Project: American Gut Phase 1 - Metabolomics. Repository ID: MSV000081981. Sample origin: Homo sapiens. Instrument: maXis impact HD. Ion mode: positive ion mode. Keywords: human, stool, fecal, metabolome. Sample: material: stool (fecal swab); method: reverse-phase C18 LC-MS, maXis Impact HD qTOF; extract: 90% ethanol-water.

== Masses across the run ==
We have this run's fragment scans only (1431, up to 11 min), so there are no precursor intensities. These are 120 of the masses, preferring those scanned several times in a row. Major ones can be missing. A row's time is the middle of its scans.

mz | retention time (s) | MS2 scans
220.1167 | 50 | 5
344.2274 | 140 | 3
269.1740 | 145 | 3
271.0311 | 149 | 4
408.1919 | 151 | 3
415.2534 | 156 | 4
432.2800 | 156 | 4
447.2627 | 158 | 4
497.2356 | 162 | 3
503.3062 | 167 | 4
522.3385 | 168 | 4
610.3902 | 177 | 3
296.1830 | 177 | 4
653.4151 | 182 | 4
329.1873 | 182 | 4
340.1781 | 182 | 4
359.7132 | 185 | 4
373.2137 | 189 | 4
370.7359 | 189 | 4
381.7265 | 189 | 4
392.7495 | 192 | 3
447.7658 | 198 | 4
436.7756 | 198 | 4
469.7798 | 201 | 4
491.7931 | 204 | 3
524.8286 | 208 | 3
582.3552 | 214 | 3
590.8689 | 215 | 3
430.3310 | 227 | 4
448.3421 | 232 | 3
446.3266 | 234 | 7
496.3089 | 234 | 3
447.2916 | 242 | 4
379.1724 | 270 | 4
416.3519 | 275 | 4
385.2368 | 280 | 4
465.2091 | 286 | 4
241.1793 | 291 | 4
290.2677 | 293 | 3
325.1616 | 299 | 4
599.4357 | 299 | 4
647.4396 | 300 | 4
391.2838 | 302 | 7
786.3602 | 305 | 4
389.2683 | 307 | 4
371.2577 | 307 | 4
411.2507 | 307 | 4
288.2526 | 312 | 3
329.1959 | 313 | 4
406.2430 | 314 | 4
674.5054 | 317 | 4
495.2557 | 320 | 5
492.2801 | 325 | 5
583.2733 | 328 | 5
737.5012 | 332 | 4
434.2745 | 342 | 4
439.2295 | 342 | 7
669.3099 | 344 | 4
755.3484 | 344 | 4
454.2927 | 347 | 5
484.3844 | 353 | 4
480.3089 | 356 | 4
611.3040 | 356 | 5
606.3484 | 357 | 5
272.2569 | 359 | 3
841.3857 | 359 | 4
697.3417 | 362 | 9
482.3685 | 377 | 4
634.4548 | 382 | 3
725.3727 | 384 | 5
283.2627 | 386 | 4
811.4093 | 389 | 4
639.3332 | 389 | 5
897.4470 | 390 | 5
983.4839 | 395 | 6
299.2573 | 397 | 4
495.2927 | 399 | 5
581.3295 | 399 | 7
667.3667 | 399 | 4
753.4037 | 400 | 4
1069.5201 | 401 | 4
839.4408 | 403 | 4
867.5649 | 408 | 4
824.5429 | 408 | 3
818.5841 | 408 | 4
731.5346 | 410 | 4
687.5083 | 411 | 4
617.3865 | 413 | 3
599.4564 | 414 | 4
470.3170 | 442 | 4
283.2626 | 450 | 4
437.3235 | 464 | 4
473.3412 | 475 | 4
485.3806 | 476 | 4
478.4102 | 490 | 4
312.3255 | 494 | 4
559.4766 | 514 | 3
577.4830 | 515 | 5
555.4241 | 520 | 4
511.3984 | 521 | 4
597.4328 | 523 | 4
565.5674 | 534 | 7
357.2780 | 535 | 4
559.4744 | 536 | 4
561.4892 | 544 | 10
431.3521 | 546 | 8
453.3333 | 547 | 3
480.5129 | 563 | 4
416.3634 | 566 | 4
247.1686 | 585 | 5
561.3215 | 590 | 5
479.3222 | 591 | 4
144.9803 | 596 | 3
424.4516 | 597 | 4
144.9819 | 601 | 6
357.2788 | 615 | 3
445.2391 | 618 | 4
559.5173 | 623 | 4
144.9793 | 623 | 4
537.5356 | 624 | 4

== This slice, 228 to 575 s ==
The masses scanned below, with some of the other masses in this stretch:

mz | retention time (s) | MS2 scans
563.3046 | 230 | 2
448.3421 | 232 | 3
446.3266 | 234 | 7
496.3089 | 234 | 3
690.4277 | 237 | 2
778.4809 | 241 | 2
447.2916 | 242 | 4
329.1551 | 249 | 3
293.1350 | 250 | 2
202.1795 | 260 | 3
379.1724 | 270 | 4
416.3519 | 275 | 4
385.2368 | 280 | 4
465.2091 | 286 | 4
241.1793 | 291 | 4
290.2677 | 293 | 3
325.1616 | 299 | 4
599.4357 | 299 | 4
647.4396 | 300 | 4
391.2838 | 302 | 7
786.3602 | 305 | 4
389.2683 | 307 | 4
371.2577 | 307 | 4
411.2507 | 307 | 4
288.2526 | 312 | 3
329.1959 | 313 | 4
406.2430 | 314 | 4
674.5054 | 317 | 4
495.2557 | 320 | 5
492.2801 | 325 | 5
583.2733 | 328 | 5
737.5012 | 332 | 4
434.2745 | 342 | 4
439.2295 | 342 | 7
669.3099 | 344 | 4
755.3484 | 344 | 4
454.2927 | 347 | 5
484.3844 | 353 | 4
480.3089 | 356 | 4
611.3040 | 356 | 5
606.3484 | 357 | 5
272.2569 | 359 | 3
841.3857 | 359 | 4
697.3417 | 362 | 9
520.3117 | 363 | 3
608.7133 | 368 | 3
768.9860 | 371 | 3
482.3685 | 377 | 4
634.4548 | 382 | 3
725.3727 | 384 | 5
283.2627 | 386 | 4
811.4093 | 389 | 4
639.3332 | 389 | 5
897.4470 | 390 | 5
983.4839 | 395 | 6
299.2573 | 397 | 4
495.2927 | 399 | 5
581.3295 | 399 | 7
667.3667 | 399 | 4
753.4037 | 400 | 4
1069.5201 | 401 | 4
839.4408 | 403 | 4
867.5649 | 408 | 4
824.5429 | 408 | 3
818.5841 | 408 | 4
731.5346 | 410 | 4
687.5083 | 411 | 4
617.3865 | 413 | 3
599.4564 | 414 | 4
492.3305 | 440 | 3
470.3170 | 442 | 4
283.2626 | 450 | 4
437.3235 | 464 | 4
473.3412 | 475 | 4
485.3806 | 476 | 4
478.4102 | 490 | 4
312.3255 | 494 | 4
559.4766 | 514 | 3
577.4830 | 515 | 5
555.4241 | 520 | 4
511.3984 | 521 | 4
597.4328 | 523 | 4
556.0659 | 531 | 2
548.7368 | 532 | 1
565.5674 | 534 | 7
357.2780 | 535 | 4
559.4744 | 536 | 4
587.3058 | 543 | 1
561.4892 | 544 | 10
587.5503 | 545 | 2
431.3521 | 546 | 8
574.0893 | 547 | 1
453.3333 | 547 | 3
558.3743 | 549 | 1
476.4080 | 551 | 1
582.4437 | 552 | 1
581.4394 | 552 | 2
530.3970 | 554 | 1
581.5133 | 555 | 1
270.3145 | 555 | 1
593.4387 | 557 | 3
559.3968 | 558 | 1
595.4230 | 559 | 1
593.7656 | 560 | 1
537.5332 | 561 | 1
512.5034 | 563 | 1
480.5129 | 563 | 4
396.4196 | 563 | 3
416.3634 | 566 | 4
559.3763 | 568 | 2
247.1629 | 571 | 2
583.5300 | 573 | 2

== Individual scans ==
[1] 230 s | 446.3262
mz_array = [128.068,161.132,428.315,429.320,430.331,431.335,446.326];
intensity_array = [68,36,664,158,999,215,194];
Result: Ion formula C27H44NO4+; adduct and structure open.

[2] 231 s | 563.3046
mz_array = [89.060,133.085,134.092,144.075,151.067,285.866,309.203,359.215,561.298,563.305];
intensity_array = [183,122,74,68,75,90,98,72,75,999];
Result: Ion formula C25H48NaO12+; adduct and structure open. This ion alone may not settle the call.

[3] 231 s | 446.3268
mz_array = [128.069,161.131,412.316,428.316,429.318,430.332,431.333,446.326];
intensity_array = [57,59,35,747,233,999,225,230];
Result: Ion formula C27H44NO4+; adduct and structure open. A better scan would help confirm this.

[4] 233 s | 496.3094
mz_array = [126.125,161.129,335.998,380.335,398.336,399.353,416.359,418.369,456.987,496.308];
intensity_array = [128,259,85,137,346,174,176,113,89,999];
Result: Ion formula probably C27H46NO5S+.

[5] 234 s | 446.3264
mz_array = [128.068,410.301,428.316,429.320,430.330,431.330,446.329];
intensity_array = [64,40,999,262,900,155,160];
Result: Ion formula C27H44NO4+; adduct and structure open. A better scan would help confirm this.

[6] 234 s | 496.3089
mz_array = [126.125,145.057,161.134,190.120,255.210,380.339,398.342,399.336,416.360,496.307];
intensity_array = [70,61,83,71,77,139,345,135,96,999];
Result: Ion formula probably C27H46NO5S+.

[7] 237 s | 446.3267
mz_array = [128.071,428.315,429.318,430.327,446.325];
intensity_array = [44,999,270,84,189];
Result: Ion formula C27H44NO4+; adduct and structure open. A better scan would help confirm this. Confidence 0.96.
Annotated peaks: m/z 446.325 C27H44NO4+ precursor; m/z 428.315 C27H42NO3+ (H2O lost); m/z 128.071 C6H10NO2+

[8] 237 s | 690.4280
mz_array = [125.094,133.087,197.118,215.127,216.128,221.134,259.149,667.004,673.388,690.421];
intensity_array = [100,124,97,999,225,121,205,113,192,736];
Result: Ion C31H64NO15+, likely [M+NH4]+ of C31H60O15; structure open. A better scan would help confirm this. Confidence 0.81.
Annotated peaks: m/z 690.421 C31H64NO15+ precursor; m/z 259.149 C20H19+; m/z 215.127 C11H19O4+
Possible structures for C31H60O15 [M+NH4]+ (probability): 16% O=C(O)CCCCCCCC(=O)OCCOCCOCCOCCOCCOCCOCCOCCOCCOCCOCCO (in silico); 84% none of these

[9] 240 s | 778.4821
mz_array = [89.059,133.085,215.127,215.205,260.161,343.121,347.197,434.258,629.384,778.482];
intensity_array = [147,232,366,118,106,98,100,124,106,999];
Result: Ion formula C35H72NO17+; adduct and structure open. A better scan would help confirm this.

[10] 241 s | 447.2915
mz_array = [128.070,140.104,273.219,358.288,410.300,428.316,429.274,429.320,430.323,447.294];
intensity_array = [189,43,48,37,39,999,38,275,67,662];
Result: Ion formula probably C21H44NaO8+. This ion alone may not settle the call. Some main peaks are unassigned, so the spectrum may be mixed.

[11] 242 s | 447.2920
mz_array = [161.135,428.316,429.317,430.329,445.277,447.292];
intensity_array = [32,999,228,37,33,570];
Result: Ion formula probably C21H44NaO8+. This ion alone may not settle the call. Some main peaks are unassigned, so the spectrum may be mixed.

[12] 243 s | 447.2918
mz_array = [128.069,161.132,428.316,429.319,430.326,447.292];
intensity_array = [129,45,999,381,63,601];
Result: Ion formula probably C21H44NaO8+. This ion alone may not settle the call. Some main peaks are unassigned, so the spectrum may be mixed.

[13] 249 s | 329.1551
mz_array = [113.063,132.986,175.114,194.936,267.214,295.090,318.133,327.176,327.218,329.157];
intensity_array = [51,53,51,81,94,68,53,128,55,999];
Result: No formula scored well. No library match.

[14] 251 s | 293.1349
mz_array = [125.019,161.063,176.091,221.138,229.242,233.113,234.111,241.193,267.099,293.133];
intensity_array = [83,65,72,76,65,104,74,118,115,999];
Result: Ion formula probably C14H22NaO5+. A better scan would help confirm this.

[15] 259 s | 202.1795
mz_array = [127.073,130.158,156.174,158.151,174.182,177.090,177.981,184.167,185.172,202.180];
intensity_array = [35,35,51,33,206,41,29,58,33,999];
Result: Ion formula C11H24NO2+; adduct and structure open. A better scan would help confirm this.

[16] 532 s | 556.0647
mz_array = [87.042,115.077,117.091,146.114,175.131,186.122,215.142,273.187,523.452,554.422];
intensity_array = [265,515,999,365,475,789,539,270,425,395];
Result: No formula scored well. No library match.

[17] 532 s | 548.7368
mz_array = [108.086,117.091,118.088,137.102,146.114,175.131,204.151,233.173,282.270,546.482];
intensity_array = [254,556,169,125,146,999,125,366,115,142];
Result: Low-mass fragments fit 117.091 C6H13O2+. No formula scored well. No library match.

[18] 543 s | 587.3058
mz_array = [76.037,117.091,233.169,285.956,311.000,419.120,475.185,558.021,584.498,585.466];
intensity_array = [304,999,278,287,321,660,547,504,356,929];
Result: Low-mass fragments fit 117.091 C6H13O2+. No formula scored well. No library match.

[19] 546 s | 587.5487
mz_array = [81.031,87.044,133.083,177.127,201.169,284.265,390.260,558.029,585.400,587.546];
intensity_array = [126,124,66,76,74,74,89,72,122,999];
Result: Ion formula probably C36H72N2NaO2+. This ion alone may not settle the call.

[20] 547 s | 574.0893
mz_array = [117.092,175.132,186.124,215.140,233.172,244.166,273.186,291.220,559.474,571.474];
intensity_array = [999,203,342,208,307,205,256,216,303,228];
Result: Low-mass fragments fit 117.092 C6H13O2+. No formula scored well. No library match.

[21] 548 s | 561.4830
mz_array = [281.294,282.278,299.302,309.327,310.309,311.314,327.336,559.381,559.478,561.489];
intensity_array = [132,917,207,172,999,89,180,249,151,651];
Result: Candidate ion formulas, none certain: C31H65N2O6+, score 0.11. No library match.

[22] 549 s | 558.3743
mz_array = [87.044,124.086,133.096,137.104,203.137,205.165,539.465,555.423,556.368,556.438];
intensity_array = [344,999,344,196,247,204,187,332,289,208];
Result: Low-mass fragments fit 133.096 C5H13N2O2+, 124.086 C6H10N3+, 87.044 C4H7O2+. No formula scored well. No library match.

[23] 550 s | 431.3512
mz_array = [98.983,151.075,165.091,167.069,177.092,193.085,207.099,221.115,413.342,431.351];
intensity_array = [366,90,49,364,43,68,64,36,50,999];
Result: Ion formula probably C28H47O3+. A better scan would help confirm this.

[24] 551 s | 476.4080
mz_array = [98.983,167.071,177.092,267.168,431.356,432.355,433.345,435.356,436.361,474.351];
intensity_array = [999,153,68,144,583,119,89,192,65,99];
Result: Ion formula probably C30H54NO3+. A better scan would help confirm this. Some main peaks are unassigned, so the spectrum may be mixed.

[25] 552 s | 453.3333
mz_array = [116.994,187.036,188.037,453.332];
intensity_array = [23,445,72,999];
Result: Ion formula probably C30H45O3+. A better scan would help confirm this.

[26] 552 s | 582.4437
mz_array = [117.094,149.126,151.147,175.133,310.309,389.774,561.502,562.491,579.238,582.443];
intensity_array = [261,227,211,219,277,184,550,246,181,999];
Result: No formula scored well. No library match.

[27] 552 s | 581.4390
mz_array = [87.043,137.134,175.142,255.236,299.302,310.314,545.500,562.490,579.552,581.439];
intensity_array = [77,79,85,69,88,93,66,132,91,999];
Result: Ion formula probably C32H62NaO7+. This ion alone may not settle the call.

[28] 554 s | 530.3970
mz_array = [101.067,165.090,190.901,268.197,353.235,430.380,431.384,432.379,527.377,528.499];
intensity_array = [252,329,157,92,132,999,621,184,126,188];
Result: Ion formula probably C34H53NNaO2+. This ion alone may not settle the call.

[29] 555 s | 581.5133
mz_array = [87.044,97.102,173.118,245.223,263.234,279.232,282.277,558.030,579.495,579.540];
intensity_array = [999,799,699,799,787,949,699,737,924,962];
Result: Ion formula probably C36H69O5+.

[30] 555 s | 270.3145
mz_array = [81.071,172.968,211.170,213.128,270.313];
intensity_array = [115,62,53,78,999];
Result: Ion formula probably C18H40N+.

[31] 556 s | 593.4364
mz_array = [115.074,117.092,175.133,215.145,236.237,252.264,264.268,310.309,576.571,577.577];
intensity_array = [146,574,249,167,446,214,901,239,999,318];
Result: Ion formula probably C30H61N2O9+. Confidence 0.75.
Annotated peaks: m/z 310.309 C20H40NO+; m/z 264.268 C18H34N+; m/z 236.237 C16H30N+; m/z 175.133 C9H19O3+; m/z 117.092 C6H13O2+; m/z 115.074 C6H11O2+

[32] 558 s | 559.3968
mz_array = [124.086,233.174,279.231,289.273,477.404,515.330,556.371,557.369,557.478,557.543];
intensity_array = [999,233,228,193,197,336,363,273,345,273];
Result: Low-mass fragments fit 124.086 C6H10N3+. No formula scored well. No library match.

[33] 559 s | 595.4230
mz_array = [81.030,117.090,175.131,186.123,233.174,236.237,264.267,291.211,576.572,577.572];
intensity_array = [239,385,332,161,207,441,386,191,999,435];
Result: No formula scored well. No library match.

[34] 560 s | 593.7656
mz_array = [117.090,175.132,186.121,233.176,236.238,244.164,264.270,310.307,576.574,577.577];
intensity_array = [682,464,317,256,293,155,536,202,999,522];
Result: No formula scored well. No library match.

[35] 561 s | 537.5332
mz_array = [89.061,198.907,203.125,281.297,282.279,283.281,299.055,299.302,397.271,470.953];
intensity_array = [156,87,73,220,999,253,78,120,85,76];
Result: Ion formula probably C34H69N2O2+. Confidence 0.58.
Annotated peaks: m/z 282.279 C18H36NO+
Possible structures for C34H68N2O2 [M+H]+ (probability): 20% N-[2-(hexadecanoylamino)ethyl]hexadecanamide, CCCCCCCCCCCCCCCC(=O)NCCNC(=O)CCCCCCCCCCCCCCC; 80% none of these

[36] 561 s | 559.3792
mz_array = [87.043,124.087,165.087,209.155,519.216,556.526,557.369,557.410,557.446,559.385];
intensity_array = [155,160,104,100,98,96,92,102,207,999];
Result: Low-mass fragments fit 87.043 C4H7O2+. No formula scored well. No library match.

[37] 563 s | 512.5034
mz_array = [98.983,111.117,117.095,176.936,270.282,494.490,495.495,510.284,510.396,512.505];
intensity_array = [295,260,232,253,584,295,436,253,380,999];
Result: Ion formula probably C32H66NO3+. Some main peaks are unassigned, so the spectrum may be mixed.

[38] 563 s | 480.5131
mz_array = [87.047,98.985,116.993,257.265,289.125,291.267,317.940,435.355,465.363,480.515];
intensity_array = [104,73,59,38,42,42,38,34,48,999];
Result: Ion formula probably C32H66NO+. A better scan would help confirm this.

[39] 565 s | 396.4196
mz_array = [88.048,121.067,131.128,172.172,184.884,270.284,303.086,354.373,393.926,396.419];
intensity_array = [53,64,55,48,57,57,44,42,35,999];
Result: Ion formula probably C26H54NO+. A better scan would help confirm this.

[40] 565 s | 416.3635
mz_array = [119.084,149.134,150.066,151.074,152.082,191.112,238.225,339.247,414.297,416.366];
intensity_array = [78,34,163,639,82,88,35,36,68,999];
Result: Candidate ion formulas, none certain: C26H46N3O+, score 0.13. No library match.

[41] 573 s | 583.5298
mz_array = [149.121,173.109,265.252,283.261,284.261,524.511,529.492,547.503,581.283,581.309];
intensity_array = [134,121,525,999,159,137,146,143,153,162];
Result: Ion formula probably C36H71O5+.

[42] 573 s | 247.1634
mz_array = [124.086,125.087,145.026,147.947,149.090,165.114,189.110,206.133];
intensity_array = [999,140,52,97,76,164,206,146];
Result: Ion formula probably C11H23N2O4+. A better scan would help confirm this. Some main peaks are unassigned, so the spectrum may be mixed.

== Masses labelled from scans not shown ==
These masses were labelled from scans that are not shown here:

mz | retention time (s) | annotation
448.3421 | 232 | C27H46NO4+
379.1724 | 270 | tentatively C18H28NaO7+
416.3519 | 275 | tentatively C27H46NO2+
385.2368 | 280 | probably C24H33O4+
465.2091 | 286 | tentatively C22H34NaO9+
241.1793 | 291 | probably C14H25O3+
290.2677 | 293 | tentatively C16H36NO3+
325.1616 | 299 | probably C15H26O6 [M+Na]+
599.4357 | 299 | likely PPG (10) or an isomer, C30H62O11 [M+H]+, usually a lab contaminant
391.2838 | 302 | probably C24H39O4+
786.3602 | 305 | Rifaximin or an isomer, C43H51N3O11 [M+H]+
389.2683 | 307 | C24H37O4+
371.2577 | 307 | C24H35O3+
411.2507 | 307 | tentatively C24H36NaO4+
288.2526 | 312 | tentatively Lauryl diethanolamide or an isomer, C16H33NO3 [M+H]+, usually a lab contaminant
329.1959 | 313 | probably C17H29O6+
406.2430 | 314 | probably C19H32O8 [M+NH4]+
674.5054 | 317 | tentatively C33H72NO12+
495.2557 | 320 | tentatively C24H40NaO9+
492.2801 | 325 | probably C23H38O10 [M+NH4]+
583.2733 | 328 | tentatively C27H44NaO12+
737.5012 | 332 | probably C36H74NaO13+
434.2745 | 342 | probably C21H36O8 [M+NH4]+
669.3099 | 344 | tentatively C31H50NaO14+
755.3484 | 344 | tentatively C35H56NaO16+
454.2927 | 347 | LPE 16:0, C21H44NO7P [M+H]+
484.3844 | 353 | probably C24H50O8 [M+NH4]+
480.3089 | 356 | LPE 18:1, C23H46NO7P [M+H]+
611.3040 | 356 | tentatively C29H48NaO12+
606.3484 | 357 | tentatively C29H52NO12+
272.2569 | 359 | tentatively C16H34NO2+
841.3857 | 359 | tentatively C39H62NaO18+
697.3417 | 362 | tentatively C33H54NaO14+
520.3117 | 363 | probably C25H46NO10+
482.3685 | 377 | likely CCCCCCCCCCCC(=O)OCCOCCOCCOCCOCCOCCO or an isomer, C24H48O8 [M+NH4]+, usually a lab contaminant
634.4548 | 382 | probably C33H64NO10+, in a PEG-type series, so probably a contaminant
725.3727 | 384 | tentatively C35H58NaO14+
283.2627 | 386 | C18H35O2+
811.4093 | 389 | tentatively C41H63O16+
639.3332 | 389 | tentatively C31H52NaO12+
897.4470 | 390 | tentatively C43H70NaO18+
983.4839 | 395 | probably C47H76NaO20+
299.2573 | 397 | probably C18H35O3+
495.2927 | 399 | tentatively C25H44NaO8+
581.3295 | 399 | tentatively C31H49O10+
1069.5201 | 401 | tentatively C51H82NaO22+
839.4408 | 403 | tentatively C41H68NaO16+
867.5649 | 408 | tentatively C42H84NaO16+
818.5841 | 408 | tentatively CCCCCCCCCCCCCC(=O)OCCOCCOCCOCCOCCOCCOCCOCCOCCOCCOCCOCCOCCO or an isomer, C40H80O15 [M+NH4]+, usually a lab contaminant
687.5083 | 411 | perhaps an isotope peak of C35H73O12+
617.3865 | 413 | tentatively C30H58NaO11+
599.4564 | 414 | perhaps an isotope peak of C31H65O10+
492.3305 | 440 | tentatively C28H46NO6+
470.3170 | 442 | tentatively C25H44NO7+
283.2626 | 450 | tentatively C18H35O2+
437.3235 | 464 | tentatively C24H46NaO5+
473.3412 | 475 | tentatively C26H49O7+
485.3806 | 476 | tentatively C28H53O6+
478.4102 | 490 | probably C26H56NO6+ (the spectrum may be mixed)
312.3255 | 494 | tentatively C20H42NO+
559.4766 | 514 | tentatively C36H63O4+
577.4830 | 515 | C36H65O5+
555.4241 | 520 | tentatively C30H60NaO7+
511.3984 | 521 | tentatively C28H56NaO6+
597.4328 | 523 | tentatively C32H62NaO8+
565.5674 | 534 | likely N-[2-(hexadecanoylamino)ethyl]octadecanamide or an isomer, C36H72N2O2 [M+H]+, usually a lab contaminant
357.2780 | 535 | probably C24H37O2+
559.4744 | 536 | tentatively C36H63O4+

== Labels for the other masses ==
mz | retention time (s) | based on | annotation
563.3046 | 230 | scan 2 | probably C25H48NaO12+, in a PEG-type series, so probably a contaminant
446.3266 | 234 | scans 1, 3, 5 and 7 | probably C27H44NO4+
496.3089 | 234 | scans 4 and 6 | tentatively C27H46NO5S+
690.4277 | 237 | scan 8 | probably C31H60O15 [M+NH4]+
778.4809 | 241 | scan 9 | probably C35H72NO17+
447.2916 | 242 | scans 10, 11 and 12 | tentatively C21H44NaO8+ (the spectrum may be mixed)
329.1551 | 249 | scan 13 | unassigned
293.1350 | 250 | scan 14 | tentatively C14H22NaO5+
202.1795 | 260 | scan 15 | probably C11H24NO2+
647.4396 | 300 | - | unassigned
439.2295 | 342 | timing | probably [M+Na]+ of the molecule that gives 434.2745 (C21H36O8)
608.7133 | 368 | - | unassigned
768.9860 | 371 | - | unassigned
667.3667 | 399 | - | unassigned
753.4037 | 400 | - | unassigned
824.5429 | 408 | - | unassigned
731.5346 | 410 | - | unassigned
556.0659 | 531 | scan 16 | unassigned
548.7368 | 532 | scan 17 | unassigned
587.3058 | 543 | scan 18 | unassigned
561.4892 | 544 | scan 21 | unassigned
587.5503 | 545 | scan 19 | tentatively C36H72N2NaO2+
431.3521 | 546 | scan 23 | tentatively C28H47O3+
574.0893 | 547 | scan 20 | unassigned
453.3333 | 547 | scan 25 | tentatively C30H45O3+
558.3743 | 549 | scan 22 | unassigned
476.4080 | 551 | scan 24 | tentatively C30H54NO3+ (the spectrum may be mixed)
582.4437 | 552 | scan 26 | unassigned
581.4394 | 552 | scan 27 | tentatively C32H62NaO7+
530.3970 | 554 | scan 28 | tentatively C34H53NNaO2+
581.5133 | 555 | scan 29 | tentatively C36H69O5+
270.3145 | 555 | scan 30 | tentatively C18H40N+
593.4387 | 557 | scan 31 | tentatively C30H61N2O9+
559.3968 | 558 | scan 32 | unassigned
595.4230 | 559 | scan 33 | unassigned
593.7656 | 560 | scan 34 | unassigned
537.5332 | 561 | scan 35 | tentatively C34H69N2O2+
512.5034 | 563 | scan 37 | tentatively C32H66NO3+ (the spectrum may be mixed)
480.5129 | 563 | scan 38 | tentatively C32H66NO+
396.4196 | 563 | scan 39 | tentatively C26H54NO+
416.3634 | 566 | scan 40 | unassigned
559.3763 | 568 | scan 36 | unassigned
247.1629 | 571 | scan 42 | tentatively C11H23N2O4+ (the spectrum may be mixed)
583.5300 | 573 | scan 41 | tentatively C36H71O5+

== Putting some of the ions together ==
- At 342 s, 2 masses probably come from one molecule, C21H36O8: 434.2745 [M+NH4]+ and 439.2295 [M+Na]+.